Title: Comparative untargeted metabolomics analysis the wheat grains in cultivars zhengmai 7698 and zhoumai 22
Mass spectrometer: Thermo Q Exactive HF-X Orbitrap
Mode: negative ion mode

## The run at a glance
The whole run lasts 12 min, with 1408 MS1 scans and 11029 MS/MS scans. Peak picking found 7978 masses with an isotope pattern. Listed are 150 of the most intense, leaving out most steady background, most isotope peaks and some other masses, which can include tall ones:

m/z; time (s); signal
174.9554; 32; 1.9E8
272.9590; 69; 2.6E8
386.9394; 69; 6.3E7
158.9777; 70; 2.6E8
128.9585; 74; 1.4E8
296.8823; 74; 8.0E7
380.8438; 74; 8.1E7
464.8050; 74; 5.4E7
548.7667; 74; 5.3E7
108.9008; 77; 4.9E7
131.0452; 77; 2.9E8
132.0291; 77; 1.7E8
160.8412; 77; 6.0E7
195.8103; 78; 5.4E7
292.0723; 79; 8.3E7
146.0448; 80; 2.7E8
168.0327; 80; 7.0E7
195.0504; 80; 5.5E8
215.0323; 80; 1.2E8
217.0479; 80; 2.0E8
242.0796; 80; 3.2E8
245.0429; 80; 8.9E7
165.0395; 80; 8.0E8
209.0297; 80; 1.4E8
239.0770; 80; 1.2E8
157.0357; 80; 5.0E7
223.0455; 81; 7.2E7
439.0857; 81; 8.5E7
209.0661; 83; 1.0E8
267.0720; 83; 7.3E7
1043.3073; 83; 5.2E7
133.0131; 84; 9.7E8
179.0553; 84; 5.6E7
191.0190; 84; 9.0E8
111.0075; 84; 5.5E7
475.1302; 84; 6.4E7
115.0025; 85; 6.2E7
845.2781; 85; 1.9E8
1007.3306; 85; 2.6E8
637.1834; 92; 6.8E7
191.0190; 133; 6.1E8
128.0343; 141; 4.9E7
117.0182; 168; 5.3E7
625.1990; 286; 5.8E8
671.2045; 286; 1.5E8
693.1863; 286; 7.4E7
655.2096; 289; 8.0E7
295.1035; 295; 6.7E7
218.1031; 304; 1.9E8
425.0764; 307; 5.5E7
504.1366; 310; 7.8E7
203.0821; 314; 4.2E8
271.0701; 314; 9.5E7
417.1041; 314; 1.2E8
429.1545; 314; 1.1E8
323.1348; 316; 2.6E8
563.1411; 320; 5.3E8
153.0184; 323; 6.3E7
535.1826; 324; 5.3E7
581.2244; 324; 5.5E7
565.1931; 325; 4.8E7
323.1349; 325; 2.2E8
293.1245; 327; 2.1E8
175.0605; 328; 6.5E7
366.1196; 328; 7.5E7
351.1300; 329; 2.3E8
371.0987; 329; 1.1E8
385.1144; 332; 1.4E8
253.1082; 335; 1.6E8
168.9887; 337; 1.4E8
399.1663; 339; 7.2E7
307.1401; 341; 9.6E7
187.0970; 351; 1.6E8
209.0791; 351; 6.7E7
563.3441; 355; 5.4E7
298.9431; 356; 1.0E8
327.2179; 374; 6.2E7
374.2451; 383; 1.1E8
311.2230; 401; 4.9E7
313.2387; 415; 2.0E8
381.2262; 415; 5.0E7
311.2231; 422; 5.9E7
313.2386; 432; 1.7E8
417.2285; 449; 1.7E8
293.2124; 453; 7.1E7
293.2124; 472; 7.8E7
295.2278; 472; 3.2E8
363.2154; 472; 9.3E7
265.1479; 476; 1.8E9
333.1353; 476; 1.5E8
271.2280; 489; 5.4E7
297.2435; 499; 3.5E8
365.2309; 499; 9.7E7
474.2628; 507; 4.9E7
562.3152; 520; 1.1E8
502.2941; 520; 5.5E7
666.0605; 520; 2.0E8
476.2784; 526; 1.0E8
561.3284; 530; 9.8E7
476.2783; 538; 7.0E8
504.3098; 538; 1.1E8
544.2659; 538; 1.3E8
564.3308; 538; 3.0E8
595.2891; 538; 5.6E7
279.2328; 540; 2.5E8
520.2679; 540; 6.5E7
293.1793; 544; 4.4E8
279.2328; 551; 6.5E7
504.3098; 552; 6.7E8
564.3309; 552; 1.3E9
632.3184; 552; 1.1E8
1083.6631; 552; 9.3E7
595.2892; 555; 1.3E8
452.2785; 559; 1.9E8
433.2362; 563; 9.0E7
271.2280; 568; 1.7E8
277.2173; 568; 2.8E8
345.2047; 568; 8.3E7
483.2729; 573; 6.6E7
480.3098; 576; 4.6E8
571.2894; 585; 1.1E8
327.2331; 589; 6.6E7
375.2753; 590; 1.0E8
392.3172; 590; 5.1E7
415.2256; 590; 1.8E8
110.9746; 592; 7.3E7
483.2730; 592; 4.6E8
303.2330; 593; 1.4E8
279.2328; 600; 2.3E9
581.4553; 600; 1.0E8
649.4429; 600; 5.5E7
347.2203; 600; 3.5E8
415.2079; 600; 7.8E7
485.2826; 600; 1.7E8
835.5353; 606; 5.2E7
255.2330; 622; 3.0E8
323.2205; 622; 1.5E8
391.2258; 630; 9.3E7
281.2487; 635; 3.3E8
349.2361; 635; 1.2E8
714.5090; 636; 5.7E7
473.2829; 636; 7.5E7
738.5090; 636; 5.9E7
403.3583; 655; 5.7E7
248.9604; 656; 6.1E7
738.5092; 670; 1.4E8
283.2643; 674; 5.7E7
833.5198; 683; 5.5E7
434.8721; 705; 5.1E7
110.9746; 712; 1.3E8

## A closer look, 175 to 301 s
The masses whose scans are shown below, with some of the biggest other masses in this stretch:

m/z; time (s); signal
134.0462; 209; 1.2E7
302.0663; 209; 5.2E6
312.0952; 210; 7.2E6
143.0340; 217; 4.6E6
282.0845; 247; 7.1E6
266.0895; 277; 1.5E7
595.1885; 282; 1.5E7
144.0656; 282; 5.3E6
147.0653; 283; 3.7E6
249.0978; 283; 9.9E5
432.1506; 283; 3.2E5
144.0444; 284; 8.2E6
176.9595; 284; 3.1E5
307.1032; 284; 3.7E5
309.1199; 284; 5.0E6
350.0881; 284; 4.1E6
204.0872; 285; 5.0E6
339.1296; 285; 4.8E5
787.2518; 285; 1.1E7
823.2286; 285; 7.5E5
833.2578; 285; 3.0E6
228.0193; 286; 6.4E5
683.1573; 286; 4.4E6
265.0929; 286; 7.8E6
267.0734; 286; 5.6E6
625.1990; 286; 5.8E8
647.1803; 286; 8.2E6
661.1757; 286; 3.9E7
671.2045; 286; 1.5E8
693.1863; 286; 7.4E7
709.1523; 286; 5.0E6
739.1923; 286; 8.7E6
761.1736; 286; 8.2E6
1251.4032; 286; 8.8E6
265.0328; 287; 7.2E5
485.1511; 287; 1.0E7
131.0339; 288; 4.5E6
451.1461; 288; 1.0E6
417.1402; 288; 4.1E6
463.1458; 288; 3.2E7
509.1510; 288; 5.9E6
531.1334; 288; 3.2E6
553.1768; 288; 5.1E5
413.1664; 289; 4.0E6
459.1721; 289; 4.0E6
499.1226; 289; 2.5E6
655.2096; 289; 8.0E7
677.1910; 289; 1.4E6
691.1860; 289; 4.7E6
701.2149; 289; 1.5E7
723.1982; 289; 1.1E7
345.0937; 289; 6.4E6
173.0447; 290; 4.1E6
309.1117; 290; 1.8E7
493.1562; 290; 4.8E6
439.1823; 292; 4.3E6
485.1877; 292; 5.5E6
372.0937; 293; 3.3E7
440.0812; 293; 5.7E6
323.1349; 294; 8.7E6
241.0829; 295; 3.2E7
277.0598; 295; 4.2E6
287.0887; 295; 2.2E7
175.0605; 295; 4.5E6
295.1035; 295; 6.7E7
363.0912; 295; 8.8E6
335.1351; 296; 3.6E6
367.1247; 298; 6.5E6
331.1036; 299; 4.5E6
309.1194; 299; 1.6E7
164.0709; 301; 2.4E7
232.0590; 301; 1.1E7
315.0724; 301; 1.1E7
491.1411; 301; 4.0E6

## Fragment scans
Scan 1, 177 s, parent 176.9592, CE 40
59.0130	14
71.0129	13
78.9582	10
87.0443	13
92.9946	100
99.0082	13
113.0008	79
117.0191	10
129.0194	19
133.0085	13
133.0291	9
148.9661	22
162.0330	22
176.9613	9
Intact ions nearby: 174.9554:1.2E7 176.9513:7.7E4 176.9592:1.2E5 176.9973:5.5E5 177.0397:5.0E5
Not annotated. The spectrum may be mixed.

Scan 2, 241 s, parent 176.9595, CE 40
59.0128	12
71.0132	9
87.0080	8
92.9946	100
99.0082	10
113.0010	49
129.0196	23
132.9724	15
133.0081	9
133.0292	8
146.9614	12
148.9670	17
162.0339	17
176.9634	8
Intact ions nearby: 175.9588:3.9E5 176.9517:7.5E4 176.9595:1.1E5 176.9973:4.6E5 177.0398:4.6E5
No confident match or formula. The spectrum may be mixed.

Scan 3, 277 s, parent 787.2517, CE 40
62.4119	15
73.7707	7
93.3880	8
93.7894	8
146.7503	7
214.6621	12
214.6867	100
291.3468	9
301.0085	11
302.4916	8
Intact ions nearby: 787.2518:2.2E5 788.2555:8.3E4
Tentative composition C31H47O23-. This scan alone may not settle the call. Much of the strong signal is not assigned to this ion.

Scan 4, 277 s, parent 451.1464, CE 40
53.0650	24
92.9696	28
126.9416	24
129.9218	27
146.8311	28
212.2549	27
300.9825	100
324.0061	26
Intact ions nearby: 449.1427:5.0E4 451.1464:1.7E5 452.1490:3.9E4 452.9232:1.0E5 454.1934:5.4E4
Candidate ion formulas, none certain: C18H27O13- 0.17.

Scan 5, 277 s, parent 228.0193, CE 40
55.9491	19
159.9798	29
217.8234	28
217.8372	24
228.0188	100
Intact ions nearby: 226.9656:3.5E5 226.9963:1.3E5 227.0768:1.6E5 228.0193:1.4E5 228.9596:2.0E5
Reads as inorganic or metal-containing ion. The spectrum may be mixed.

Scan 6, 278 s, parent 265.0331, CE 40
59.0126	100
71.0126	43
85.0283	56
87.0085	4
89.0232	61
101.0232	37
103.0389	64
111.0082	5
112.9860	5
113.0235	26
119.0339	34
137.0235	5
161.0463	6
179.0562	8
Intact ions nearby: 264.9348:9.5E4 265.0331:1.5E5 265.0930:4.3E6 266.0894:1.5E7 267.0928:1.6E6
Not annotated. The spectrum may be mixed.

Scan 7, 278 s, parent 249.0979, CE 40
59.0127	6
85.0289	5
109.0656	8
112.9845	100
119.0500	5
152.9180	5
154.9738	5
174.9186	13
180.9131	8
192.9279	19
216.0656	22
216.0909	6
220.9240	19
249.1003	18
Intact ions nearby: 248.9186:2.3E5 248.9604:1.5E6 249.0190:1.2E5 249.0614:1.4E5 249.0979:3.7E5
Reads as inorganic or metal-containing ion. The spectrum may be mixed.

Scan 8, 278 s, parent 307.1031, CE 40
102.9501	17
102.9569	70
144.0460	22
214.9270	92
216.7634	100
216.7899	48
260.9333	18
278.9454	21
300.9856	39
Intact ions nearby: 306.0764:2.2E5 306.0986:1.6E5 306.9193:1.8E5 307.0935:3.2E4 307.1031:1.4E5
Tentative composition C12H19O9-. Another ion of the same compound would help confirm this. Much of the strong signal is not assigned to this ion. The spectrum may be mixed.

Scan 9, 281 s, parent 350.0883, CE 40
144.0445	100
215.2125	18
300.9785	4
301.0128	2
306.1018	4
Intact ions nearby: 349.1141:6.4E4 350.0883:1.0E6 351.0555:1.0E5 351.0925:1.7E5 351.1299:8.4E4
Tentative composition C16H16NO8-. This scan alone may not settle the call.
Annotated peaks: m/z 144.0445 C9H6NO-

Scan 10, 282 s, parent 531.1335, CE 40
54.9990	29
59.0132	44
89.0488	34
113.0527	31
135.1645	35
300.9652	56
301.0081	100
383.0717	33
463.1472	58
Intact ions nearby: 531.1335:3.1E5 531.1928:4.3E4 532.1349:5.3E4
Tentative composition C20H26F3O13-. Another ion of the same compound would help confirm this.

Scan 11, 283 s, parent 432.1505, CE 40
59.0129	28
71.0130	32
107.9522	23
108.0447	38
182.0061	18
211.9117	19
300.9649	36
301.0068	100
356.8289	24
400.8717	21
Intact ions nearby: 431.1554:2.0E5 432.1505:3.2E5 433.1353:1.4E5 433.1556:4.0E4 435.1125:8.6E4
Losses from the precursor: C12H20O10 to 108.0447.

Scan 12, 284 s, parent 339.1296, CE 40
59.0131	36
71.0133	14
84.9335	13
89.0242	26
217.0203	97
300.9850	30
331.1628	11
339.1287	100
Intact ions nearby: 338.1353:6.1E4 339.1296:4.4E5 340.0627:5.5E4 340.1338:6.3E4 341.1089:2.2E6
Tentative composition C13H23O10-.

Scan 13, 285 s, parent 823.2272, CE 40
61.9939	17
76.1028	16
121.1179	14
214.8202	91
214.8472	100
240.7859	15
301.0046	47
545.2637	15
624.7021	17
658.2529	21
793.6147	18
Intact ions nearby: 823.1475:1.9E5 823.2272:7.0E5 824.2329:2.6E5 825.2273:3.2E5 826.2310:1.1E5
Elutes with scan 3, and the two masses fit one molecule, C31H48O23, as [M-H]- there and [M+Cl]- here. That would make the ion C31H48ClO23-.

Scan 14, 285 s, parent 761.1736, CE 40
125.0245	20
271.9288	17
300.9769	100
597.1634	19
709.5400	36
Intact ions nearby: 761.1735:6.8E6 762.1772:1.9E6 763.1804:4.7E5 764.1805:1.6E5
Tentative composition C29H36F3O20-. Another ion of the same compound would help confirm this.

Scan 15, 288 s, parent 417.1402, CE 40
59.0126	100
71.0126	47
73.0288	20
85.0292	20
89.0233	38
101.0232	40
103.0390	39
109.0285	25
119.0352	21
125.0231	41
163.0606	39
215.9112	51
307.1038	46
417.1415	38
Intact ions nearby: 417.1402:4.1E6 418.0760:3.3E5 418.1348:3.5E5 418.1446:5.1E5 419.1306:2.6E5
Tentatively CC1OC(OCC2OC(Oc3ccc(O)cc3)C(O)C(O)C2O)C(O)C(O)C1O or a related isomer (C18H26O11, [M-H]-).
Possible structures for C18H26O11 [M-H]- (probability): CC1OC(OCC2OC(Oc3ccc(O)cc3)C(O)C(O)C2O)C(O)C(O)C1O 35% | Orcinol 1-O-apiofuranosyl-(1->6)-glucopyranoside, Cc1cc(O)cc(OC2OC(COC3OCC(O)(CO)C3O)C(O)C(O)C2O)c1 6% | CC1OC(OCC2OC(Oc3cccc(O)c3)C(O)C(O)C2O)C(O)C(O)C1O (in silico) 5% | other 54%
Annotated peaks: m/z 59.0126 C2H3O2- | m/z 71.0126 C3H3O2- | m/z 73.0288 C3H5O2- | m/z 85.0292 C4H5O2- | m/z 89.0233 C3H5O3- | m/z 101.0232 C4H5O3- | m/z 103.0390 C4H7O3- | m/z 109.0285 C6H5O2- | m/z 119.0352 C4H7O4- | m/z 125.0231 C6H5O3- | m/z 163.0606 C6H11O5- | m/z 417.1415 C18H25O11- precursor

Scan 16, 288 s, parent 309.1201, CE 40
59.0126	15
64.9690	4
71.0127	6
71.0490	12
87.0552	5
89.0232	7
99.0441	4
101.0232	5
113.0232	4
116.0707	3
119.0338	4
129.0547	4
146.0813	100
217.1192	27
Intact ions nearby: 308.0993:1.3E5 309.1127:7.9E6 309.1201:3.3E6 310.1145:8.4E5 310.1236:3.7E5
Candidate ion formulas, none certain: C13H17N4O5- 0.48. The spectrum may be mixed.

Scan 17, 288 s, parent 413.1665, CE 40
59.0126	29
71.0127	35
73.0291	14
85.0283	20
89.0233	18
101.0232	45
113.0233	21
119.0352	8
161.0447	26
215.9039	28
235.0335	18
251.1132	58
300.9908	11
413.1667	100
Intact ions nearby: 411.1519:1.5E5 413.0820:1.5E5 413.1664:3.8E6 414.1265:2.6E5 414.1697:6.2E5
No confident match or formula.

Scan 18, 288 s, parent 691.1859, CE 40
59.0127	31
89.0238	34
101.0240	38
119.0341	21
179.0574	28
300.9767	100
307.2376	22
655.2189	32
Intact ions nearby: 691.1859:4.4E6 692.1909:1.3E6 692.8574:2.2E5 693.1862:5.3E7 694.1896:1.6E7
Tentative composition C26H40ClO19-. Another ion of the same compound would help confirm this.

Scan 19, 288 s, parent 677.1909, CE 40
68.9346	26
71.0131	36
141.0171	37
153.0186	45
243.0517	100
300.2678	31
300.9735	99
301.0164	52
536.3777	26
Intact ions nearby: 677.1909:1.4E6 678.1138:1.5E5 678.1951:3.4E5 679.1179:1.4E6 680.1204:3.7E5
Comes out with scan 18, and the two masses fit one molecule, C26H40O19, as [M+Cl]- there and [M+Na-2H]- here. That would make the ion C26H38NaO19-.

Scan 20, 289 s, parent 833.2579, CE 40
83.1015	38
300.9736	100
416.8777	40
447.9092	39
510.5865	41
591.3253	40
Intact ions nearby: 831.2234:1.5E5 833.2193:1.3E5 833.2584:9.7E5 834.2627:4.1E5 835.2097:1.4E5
Elutes with scan 3, and together they fit one molecule, C31H48O23, as [M-H]- there and [M+HCOO]- here. That would make the ion C32H49O25-.

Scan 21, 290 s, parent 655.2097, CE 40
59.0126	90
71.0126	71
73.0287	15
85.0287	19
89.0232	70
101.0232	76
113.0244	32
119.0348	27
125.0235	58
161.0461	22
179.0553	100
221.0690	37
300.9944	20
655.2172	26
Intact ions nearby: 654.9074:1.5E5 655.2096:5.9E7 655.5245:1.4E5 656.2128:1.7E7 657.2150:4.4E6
Elutes with scan 18, and the two masses fit one molecule, C26H40O19, as [M+Cl]- there and [M-H]- here. So this ion is probably C26H39O19-.
Annotated peaks: m/z 59.0126 C2H3O2- | m/z 71.0126 C3H3O2- | m/z 73.0287 C3H5O2- | m/z 85.0287 C4H5O2- | m/z 89.0232 C3H5O3- | m/z 101.0232 C4H5O3- | m/z 113.0244 C5H5O3- | m/z 119.0348 C4H7O4- | m/z 125.0235 C6H5O3- | m/z 179.0553 C6H11O6-

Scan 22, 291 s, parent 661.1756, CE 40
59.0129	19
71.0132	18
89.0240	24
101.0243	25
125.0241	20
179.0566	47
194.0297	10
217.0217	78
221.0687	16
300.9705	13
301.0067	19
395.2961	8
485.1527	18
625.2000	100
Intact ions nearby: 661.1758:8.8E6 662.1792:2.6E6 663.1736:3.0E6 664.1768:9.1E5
Tentative composition C25H38ClO18-.

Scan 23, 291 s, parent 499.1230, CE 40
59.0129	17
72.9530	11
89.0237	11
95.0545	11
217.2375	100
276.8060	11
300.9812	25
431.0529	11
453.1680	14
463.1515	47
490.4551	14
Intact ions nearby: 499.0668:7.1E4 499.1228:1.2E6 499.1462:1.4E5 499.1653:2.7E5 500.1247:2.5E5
The ion is C19H28ClO13-. Another ion of the same compound would help confirm this. Much of the strong signal is not assigned to this ion.

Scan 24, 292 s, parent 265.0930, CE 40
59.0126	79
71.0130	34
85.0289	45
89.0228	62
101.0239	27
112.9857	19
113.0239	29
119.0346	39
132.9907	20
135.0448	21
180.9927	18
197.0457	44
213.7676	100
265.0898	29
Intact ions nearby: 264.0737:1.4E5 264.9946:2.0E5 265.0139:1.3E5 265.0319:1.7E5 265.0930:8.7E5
The ion is C10H17O8-. This scan alone may not settle the call.
Annotated peaks: m/z 59.0126 C2H3O2- | m/z 71.0130 C3H3O2- | m/z 85.0289 C4H5O2- | m/z 89.0228 C3H5O3- | m/z 101.0239 C4H5O3- | m/z 113.0239 C5H5O3- | m/z 119.0346 C4H7O4- | m/z 135.0448 C8H7O2- | m/z 265.0898 C10H17O8- precursor

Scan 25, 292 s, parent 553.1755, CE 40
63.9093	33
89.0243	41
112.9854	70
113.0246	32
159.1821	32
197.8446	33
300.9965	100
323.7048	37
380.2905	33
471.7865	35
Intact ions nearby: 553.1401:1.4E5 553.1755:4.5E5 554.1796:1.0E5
Tentative composition C20H34NaO16-. Another ion of the same compound would help confirm this.
Annotated peaks: m/z 89.0243 C3H5O3- | m/z 112.9854 C2H2NaO4- | m/z 113.0246 C5H5O3-

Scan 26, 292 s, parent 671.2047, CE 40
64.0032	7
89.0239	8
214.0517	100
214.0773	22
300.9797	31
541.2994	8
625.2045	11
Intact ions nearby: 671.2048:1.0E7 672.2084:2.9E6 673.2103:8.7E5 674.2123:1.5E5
Elutes with scan 22, and together they fit one molecule, C25H38O18, as [M+Cl]- there and [M+HCOO]- here. That would make the ion C26H39O20-.

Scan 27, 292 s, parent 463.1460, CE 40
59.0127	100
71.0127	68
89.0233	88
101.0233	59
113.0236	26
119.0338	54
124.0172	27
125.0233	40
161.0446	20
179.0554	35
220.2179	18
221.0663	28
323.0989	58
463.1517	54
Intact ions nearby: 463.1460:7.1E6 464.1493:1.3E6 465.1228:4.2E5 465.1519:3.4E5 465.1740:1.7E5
Comes out with scan 15, and together they fit one molecule, C18H26O11, as [M-H]- there and [M+HCOO]- here. From this scan alone: Not annotated.

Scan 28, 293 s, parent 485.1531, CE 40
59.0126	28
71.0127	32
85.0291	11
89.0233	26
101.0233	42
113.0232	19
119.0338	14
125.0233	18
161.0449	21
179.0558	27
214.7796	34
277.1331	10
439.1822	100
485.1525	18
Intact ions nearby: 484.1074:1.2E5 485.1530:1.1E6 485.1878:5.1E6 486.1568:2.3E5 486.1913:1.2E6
Unassigned. The spectrum may be mixed.

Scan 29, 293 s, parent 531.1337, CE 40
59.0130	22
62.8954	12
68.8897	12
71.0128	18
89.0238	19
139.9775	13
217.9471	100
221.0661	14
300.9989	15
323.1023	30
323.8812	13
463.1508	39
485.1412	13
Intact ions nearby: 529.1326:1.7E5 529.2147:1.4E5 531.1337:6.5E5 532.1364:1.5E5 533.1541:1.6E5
Appears at about the same time as scan 15, and the two masses fit one molecule, C18H26O11, as [M-H]- there and [M+CF3COO]- here. The ion is then C20H26F3O13-.

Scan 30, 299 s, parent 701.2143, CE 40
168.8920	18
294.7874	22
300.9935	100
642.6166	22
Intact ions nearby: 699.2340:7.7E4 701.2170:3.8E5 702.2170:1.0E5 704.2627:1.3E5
Appears at about the same time as scan 18, and together they fit one molecule, C26H40O19, as [M+Cl]- there and [M+HCOO]- here. That would make the ion C27H41O21-.

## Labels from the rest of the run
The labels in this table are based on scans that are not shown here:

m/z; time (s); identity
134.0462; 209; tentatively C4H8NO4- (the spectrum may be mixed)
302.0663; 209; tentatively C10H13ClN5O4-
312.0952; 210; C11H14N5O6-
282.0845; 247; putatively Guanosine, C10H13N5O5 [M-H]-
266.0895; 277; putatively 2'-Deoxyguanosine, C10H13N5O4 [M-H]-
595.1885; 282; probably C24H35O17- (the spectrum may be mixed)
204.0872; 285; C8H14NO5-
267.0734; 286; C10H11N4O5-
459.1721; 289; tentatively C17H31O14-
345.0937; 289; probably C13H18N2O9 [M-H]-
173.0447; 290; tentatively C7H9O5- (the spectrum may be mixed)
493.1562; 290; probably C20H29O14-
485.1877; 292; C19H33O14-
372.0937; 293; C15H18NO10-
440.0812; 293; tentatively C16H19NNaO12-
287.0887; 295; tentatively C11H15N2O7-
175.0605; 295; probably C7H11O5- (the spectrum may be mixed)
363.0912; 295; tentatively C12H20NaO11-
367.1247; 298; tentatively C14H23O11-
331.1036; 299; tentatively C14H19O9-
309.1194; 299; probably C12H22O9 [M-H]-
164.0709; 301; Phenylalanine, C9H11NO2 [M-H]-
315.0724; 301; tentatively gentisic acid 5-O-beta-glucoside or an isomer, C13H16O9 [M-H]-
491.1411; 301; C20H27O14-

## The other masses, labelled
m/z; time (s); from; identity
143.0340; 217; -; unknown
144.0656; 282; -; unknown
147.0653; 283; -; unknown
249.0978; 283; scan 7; probably an inorganic or metal-containing ion
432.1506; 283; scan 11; unknown
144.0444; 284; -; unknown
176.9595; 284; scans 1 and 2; unknown
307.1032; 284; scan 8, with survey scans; probably an isotope peak of 306.0983, and not the ion that its scan alone suggests
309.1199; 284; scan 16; unknown
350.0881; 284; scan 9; tentatively C16H16NO8-
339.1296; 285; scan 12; tentatively C13H23O10-
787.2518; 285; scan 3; tentatively C31H47O23- (the spectrum may be mixed), which with 833.2578 and 823.2286 fits [M-H]- of C31H48O23
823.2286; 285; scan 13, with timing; probably [M+Cl]- of the molecule that gives 787.2518 (tentatively C31H48O23)
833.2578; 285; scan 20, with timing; probably [M+HCOO]- of the molecule that gives 787.2518 (tentatively C31H48O23)
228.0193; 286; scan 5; probably an inorganic or metal-containing ion
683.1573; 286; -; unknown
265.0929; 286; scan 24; probably C10H17O8-
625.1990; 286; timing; probably [M-H]- of the molecule that gives 671.2045 (tentatively C25H38O18)
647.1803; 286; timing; probably [M+Na-2H]- of the molecule that gives 671.2045 (tentatively C25H38O18)
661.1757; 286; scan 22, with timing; probably [M+Cl]- of the molecule that gives 671.2045 (tentatively C25H38O18)
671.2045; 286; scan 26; tentatively C26H39O20- (the spectrum may be mixed), which with 625.1990, 661.1757, 647.1803, 693.1863, 739.1923 and 1251.4032 fits [M+HCOO]- of C25H38O18
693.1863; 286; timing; probably [M-H+HCOONa]- of the molecule that gives 671.2045 (tentatively C25H38O18)
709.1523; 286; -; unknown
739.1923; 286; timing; probably [M+HCOO+HCOONa]- of the molecule that gives 671.2045 (tentatively C25H38O18)
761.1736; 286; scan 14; tentatively C29H36F3O20-
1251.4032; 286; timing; probably [2M-H]- of the molecule that gives 671.2045 (tentatively C25H38O18)
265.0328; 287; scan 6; unknown
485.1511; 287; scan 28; unknown
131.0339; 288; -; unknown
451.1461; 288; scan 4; unknown
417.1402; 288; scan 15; tentatively CC1OC(OCC2OC(Oc3ccc(O)cc3)C(O)C(O)C2O)C(O)C(O)C1O or an isomer, C18H26O11 [M-H]-
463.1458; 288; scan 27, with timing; probably [M+HCOO]- of the molecule that gives 417.1402 (C18H26O11)
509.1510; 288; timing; probably [M+HCOO]- of the molecule that gives 499.1226 (C19H28O13)
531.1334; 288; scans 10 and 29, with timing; probably [M+CF3COO]- of the molecule that gives 417.1402 (C18H26O11)
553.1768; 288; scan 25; tentatively C20H34NaO16-
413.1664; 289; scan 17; unknown
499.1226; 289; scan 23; probably C19H28ClO13- (the spectrum may be mixed), which with 509.1510 fits [M+Cl]- of C19H28O13
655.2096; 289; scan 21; tentatively C26H39O19-, which with 701.2149, 691.1860, 677.1910 and 723.1982 fits [M-H]- of C26H40O19
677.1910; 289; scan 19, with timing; probably [M+Na-2H]- of the molecule that gives 655.2096 (tentatively C26H40O19)
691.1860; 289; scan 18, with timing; probably [M+Cl]- of the molecule that gives 655.2096 (tentatively C26H40O19)
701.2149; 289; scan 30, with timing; probably [M+HCOO]- of the molecule that gives 655.2096 (tentatively C26H40O19)
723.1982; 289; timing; probably [M-H+HCOONa]- of the molecule that gives 655.2096 (tentatively C26H40O19)
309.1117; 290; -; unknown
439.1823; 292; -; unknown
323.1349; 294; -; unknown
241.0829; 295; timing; probably [M-H]- of the molecule that gives 287.0887 (tentatively C10H14N2O5)
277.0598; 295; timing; probably [M+Cl]- of the molecule that gives 287.0887 (tentatively C10H14N2O5)
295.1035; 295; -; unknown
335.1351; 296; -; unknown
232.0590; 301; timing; probably [M-H+HCOONa]- of the molecule that gives 164.0709 (Phenylalanine)

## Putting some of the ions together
- At 285 s, 3 masses probably come from one molecule, C31H48O23: 787.2518 [M-H]-, 833.2578 [M+HCOO]- and 823.2286 [M+Cl]-.
- At 286 s, 7 masses probably come from one molecule, C25H38O18: 671.2045 [M+HCOO]-, 625.1990 [M-H]-, 661.1757 [M+Cl]-, 647.1803 [M+Na-2H]-, 693.1863 [M-H+HCOONa]-, 739.1923 [M+HCOO+HCOONa]- and 1251.4032 [2M-H]-.
- At 288 s, 3 masses probably come from one molecule, tentatively CC1OC(OCC2OC(Oc3ccc(O)cc3)C(O)C(O)C2O)C(O)C(O)C1O or an isomer (C18H26O11): 417.1402 [M-H]-, 463.1458 [M+HCOO]- and 531.1334 [M+CF3COO]-.
- At 289 s, 5 masses probably come from one molecule, C26H40O19: 655.2096 [M-H]-, 701.2149 [M+HCOO]-, 691.1860 [M+Cl]-, 677.1910 [M+Na-2H]- and 723.1982 [M-H+HCOONa]-.
- At 289 s, 2 masses probably come from one molecule, C19H28O13: 499.1226 [M+Cl]- and 509.1510 [M+HCOO]-.
- At 295 s, 3 masses probably come from one molecule, C10H14N2O5: 287.0887 [M+HCOO]-, 241.0829 [M-H]- and 277.0598 [M+Cl]-.
- At 301 s, 2 masses probably come from one molecule, Phenylalanine (C9H11NO2): 164.0709 [M-H]- and 232.0590 [M-H+HCOONa]-.